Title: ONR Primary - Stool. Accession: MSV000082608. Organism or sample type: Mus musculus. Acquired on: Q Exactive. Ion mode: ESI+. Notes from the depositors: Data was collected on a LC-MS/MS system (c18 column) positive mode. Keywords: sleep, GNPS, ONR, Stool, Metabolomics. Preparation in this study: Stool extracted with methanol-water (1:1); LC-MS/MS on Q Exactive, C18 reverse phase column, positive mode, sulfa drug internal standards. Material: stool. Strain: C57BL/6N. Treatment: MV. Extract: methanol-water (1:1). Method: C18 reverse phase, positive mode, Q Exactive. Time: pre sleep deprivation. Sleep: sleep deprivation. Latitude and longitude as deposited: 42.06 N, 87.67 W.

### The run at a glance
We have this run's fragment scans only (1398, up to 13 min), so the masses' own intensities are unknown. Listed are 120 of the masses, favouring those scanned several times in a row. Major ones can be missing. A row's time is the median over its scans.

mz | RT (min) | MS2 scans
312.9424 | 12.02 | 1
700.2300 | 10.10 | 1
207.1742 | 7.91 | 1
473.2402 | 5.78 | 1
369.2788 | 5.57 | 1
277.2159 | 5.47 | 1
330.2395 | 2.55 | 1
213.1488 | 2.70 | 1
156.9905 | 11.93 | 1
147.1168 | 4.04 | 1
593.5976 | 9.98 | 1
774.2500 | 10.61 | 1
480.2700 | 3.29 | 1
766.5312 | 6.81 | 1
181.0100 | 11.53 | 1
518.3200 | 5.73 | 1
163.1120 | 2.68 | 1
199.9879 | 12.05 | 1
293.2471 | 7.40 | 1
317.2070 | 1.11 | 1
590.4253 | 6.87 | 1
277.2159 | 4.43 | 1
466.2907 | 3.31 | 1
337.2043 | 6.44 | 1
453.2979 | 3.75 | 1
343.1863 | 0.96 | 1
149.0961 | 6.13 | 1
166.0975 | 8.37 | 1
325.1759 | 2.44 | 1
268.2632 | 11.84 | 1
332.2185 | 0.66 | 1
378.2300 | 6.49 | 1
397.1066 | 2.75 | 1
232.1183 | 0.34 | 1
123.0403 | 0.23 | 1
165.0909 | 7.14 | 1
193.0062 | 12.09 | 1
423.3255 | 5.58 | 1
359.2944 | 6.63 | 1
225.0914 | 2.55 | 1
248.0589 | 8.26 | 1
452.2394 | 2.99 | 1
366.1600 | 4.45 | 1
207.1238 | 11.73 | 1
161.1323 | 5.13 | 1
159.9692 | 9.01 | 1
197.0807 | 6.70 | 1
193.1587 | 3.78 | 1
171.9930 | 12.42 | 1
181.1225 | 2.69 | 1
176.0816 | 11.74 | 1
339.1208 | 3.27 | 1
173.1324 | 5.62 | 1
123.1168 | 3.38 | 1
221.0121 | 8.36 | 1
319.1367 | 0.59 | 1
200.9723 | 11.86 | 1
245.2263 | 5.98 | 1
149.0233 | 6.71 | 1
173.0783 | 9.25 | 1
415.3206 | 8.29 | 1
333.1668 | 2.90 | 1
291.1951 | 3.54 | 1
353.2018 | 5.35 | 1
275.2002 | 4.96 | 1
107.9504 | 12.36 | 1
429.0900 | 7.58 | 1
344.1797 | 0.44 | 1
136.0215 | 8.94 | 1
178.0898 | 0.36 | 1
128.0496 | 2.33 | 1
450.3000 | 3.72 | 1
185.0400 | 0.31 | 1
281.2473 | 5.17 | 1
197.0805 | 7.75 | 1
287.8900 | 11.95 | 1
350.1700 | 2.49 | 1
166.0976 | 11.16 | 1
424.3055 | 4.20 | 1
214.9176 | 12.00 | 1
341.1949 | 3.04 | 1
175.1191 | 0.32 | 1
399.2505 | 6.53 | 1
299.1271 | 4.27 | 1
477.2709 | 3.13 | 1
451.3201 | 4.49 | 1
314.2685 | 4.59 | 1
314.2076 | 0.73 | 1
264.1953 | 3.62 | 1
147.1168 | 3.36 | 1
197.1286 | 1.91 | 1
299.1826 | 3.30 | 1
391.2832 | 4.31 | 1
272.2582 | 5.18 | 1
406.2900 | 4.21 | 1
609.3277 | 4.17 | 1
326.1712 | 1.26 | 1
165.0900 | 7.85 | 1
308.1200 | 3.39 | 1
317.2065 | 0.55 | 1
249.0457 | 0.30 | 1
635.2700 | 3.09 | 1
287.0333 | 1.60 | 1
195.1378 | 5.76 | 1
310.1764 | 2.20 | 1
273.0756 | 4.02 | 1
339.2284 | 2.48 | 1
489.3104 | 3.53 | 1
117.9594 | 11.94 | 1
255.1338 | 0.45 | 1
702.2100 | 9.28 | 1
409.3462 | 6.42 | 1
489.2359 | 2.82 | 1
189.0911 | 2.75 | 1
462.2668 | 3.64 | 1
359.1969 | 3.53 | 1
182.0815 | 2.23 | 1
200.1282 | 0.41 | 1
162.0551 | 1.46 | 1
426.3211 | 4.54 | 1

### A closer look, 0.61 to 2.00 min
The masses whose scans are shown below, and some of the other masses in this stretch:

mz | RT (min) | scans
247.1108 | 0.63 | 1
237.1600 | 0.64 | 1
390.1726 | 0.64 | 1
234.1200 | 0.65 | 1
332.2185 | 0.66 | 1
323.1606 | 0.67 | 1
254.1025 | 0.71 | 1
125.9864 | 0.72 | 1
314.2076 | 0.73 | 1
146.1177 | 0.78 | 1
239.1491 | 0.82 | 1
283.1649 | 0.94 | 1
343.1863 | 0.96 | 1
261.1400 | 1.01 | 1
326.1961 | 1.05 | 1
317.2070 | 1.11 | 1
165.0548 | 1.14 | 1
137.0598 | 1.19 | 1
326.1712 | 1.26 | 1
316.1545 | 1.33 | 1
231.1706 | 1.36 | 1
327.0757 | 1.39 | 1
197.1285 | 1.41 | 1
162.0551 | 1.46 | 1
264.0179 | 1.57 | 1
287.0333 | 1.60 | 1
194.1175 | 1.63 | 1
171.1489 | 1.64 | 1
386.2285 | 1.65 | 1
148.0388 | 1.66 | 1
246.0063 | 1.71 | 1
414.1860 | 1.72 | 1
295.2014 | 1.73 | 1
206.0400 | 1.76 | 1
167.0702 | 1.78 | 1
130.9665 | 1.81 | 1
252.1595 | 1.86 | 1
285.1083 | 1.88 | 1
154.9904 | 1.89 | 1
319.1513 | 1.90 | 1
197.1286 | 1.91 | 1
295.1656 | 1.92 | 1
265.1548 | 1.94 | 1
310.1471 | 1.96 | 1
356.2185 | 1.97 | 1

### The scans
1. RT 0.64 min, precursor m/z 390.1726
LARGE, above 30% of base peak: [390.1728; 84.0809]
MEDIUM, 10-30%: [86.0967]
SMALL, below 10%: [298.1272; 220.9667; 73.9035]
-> Ranked ion formulas (unconfirmed): C21H28NO4S+ 0.55. If right, neutral C21H27NO4S, [M+H]+. Under C21H28NO4S+: assigned ions: 298.1272 C18H20NOS+, 86.0967 C5H12N+, 84.0809 C5H10N+.

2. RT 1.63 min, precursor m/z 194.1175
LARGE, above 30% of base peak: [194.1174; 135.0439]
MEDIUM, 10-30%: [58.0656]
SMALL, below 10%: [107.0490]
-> C11H16NO2+; most likely C11H16NO2 as [M]+. No structure assigned. Estimated probability 0.88.
Peaks: 58.0656 C3H8N+; 107.0490 C7H7O+ (C4H9NO lost); 135.0439 C8H7O2+ (C3H9N lost); 194.1174 C11H16NO2+ (precursor)
Ranked candidates for C11H16NO2 [M]+: (4-carboxyphenyl)methyl-trimethylazanium, C[N+](C)(C)Cc1ccc(C(=O)O)cc1: 50%; (3-carboxyphenyl)methyl-trimethylazanium, C[N+](C)(C)Cc1cccc(C(=O)O)c1: 6%; none of these: 44%

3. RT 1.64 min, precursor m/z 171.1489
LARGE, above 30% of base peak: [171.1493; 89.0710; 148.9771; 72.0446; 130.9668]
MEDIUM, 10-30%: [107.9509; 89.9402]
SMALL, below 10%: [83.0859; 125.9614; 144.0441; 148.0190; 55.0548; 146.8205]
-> Tentatively 3-Cyclohexyl-1,1-dimethylurea, CN(C)C(=O)NC1CCCCC1 (C9H18N2O, [M+H]+). Estimated probability 0.60.
Peaks: 55.0548 C4H7+; 72.0446 C3H6NO+ (C6H13N lost); 83.0859 C6H11+ (C3H8N2O lost); 89.0710 C3H9N2O+ (C6H10 lost); 171.1493 C9H19N2O+ (precursor)
Ranked candidates for C9H18N2O [M+H]+: 3-Cyclohexyl-1,1-dimethylurea, CN(C)C(=O)NC1CCCCC1: 60%; none of these: 40%

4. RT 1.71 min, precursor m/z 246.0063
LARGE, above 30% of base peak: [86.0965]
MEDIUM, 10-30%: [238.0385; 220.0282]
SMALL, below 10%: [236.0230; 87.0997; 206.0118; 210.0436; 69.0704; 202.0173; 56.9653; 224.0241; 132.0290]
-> Not annotated.

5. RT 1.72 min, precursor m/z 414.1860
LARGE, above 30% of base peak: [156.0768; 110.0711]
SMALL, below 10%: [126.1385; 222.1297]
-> Best ion formula, uncertain: C18H28N3O8+. This scan alone may not settle the call. Estimated probability 0.71.
Peaks: 110.0711 C5H8N3+; 156.0768 C6H10N3O2+

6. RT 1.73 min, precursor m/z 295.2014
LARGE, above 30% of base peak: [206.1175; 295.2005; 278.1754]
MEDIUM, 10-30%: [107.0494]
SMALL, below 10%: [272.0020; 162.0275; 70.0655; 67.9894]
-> The ion is C16H27N2O3+. This scan alone may not settle the call. Estimated probability 0.97.
Peaks: 70.0655 C4H8N+; 107.0494 C7H7O+; 206.1175 C12H16NO2+ (C4H11NO lost); 278.1754 C16H24NO3+ (NH3 lost); 295.2005 C16H27N2O3+ (precursor)

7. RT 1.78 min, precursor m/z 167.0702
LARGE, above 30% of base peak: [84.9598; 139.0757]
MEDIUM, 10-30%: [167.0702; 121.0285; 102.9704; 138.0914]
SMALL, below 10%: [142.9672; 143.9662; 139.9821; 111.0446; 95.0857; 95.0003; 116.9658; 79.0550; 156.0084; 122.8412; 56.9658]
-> Best ion formula, uncertain: C9H11O3+. Much of the strong signal is not assigned to this ion.

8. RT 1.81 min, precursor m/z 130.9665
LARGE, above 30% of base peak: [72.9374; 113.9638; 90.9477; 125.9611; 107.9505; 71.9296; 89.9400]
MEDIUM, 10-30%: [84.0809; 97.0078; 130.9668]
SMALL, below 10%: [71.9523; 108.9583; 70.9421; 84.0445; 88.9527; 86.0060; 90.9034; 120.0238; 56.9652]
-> Reads as inorganic or metal-containing ion. Estimated probability 0.80.

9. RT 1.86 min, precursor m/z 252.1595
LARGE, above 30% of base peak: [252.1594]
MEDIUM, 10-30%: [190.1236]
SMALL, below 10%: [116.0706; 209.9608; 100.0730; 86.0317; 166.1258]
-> Best ion formula, uncertain: C14H22NO3+. Estimated probability 0.65.
Peaks: 116.0706 C5H10NO2+; 190.1236 C12H16NO+ (C2H6O2 lost); 252.1594 C14H22NO3+ (precursor)

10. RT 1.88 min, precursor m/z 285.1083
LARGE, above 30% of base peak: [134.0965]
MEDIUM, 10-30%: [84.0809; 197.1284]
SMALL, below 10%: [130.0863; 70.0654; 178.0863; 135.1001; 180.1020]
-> Ranked ion formulas (unconfirmed): C12H17N2O6+ 0.89. If right, neutral C12H16N2O6, [M+H]+. Under C12H17N2O6+: assigned product ions: 197.1284 C10H17N2O2+, 134.0965 C9H12N+, 130.0863 C6H12NO2+, 84.0809 C5H10N+.

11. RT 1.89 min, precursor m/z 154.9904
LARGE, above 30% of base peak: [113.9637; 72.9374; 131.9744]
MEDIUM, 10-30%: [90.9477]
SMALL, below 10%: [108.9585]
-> Reads as inorganic or metal-containing ion. Estimated probability 0.80.

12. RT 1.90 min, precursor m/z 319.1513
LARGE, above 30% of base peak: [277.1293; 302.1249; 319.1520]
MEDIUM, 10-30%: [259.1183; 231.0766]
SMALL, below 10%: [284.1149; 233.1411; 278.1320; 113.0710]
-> Best ion formula, uncertain: C14H19N6O3+. Estimated probability 0.77.
Peaks: 231.0766 C12H11N2O3+ (C2H8N4 lost); 259.1183 C13H15N4O2+ (CH4N2O lost); 277.1293 C13H17N4O3+ (CH2N2 lost); 284.1149 C14H14N5O2+ (H2O + NH3 lost); 302.1249 C14H16N5O3+ (NH3 lost); 319.1520 C14H19N6O3+ (precursor)

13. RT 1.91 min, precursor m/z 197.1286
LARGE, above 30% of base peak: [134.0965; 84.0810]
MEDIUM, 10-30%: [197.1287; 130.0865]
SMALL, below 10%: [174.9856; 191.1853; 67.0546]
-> [M+H]+ of C10H16N2O2, probably alpha-Amino-1H-pyrrole-1-hexanoic acid, NC(CCCCn1cccc1)C(=O)O. Estimated probability 0.72. Class: Carboxylic acids and derivatives.
Peaks: 84.0810 C5H10N+; 130.0865 C6H12NO2+ (piece *CCCCC(N)C(=O)O); 134.0965 C9H12N+ (CH5NO2 lost); 197.1287 C10H17N2O2+ (precursor)
Ranked candidates for C10H16N2O2 [M+H]+: alpha-Amino-1H-pyrrole-1-hexanoic acid, NC(CCCCn1cccc1)C(=O)O: 72%; none of these: 28%

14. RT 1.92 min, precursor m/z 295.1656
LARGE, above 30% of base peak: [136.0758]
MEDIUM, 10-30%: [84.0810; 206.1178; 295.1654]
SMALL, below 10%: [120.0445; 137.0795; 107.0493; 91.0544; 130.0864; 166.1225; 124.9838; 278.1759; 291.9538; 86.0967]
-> C15H23N2O4+; most likely C15H22N2O4 as [M+H]+. No structure assigned. Estimated probability 0.71. Class: Carboxylic acids and derivatives.
Peaks: 84.0810 C5H10N+; 107.0493 C7H7O+; 120.0445 C7H6NO+; 136.0758 C8H10NO+; 206.1178 C12H16NO2+ (C3H7NO2 lost); 295.1654 C15H23N2O4+ (precursor)
Ranked candidates for C15H22N2O4 [M+H]+: 2-(6-aminohexanoylamino)-3-(4-hydroxyphenyl)propanoic acid, NCCCCCC(=O)NC(Cc1ccc(O)cc1)C(=O)O: 12%; none of these: 88%

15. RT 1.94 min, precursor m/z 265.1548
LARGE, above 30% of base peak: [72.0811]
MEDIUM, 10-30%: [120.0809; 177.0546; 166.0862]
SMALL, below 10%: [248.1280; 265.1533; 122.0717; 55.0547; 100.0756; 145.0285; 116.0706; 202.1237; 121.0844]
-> [M+H]+ of C14H20N2O3, probably Feruloylputrescine, COc1cc(C=CC(=O)NCCCCN)ccc1O. Estimated probability 0.90. Class: Cinnamic acids and derivatives.
Peaks: 72.0811 C4H10N+ (piece *CCCCN); 120.0809 C8H10N+; 166.0862 C9H12NO2+ (C5H9NO lost); 177.0546 C10H9O3+ feruloyl acylium; 248.1280 C14H18NO3+ (NH3 lost); 265.1533 C14H21N2O3+ (precursor)
Ranked candidates for C14H20N2O3 [M+H]+: Feruloylputrescine, COc1cc(C=CC(=O)NCCCCN)ccc1O: 90%; none of these: 10%

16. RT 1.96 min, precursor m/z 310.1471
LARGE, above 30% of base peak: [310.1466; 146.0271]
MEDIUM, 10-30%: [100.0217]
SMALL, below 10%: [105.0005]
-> Best ion formula, uncertain: C16H24NO3S+. This scan alone may not settle the call. Estimated probability 0.76.
Peaks: 100.0217 C4H6NS+; 105.0005 C3H5O2S+; 146.0271 C5H8NO2S+; 310.1466 C16H24NO3S+ (precursor)

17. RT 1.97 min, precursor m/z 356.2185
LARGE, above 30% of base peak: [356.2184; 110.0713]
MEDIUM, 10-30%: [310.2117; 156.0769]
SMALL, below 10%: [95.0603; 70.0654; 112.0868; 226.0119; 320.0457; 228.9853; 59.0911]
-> C17H30N3O5+; most likely C17H29N3O5 as [M+H]+. No structure assigned. Estimated probability 0.86. Class: Carboxylic acids and derivatives.
Peaks: 70.0654 C4H8N+; 95.0603 C5H7N2+; 110.0713 C5H8N3+; 156.0769 C6H10N3O2+; 310.2117 C16H28N3O3+ (CH2O2 lost); 356.2184 C17H30N3O5+ (precursor)

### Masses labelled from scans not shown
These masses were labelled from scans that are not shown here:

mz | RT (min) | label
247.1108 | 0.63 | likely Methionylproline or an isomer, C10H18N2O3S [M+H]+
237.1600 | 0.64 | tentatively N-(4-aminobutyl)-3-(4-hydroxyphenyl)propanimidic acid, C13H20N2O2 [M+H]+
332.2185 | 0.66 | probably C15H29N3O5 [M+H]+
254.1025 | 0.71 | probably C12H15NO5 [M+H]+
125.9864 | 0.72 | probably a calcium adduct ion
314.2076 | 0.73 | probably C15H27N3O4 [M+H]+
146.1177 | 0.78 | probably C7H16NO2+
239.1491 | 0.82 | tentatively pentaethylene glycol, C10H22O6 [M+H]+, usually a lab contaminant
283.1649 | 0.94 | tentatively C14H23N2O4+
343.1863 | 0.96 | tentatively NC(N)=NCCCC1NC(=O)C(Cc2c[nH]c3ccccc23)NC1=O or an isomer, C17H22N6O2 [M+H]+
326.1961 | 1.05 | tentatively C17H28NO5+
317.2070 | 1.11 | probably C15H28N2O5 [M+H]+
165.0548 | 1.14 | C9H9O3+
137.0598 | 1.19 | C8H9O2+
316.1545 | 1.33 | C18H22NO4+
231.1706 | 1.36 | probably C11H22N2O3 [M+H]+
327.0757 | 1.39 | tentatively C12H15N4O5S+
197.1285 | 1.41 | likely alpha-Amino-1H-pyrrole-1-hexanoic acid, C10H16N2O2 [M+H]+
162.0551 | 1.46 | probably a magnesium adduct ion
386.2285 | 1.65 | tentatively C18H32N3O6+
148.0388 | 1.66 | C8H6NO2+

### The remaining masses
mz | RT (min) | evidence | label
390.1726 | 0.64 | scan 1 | unknown
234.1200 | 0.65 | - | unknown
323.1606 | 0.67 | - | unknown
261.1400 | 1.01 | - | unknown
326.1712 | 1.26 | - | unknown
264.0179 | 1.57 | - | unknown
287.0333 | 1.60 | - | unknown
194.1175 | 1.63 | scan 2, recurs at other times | probably C11H16NO2 [M]+ (perhaps background, or a peak's tail)
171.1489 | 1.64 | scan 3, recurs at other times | tentatively 3-Cyclohexyl-1,1-dimethylurea, C9H18N2O [M+H]+ (perhaps background, or a peak's tail)
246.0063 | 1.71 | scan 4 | unknown
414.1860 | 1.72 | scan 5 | tentatively C18H28N3O8+
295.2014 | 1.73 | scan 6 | probably C16H27N2O3+
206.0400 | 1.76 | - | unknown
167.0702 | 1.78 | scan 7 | tentatively C9H11O3+ (the spectrum may be mixed)
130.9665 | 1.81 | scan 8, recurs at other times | probably an inorganic or metal-containing ion (perhaps background, or a peak's tail)
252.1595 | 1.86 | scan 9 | tentatively C14H22NO3+
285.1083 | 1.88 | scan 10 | unknown
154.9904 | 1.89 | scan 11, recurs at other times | probably an inorganic or metal-containing ion (perhaps background, or a peak's tail)
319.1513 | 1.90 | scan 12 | tentatively C14H19N6O3+
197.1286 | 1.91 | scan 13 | likely alpha-Amino-1H-pyrrole-1-hexanoic acid, C10H16N2O2 [M+H]+
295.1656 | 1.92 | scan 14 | probably C15H22N2O4 [M+H]+
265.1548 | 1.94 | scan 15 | likely Feruloylputrescine, C14H20N2O3 [M+H]+
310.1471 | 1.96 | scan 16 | tentatively C16H24NO3S+
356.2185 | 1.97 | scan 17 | probably C17H29N3O5 [M+H]+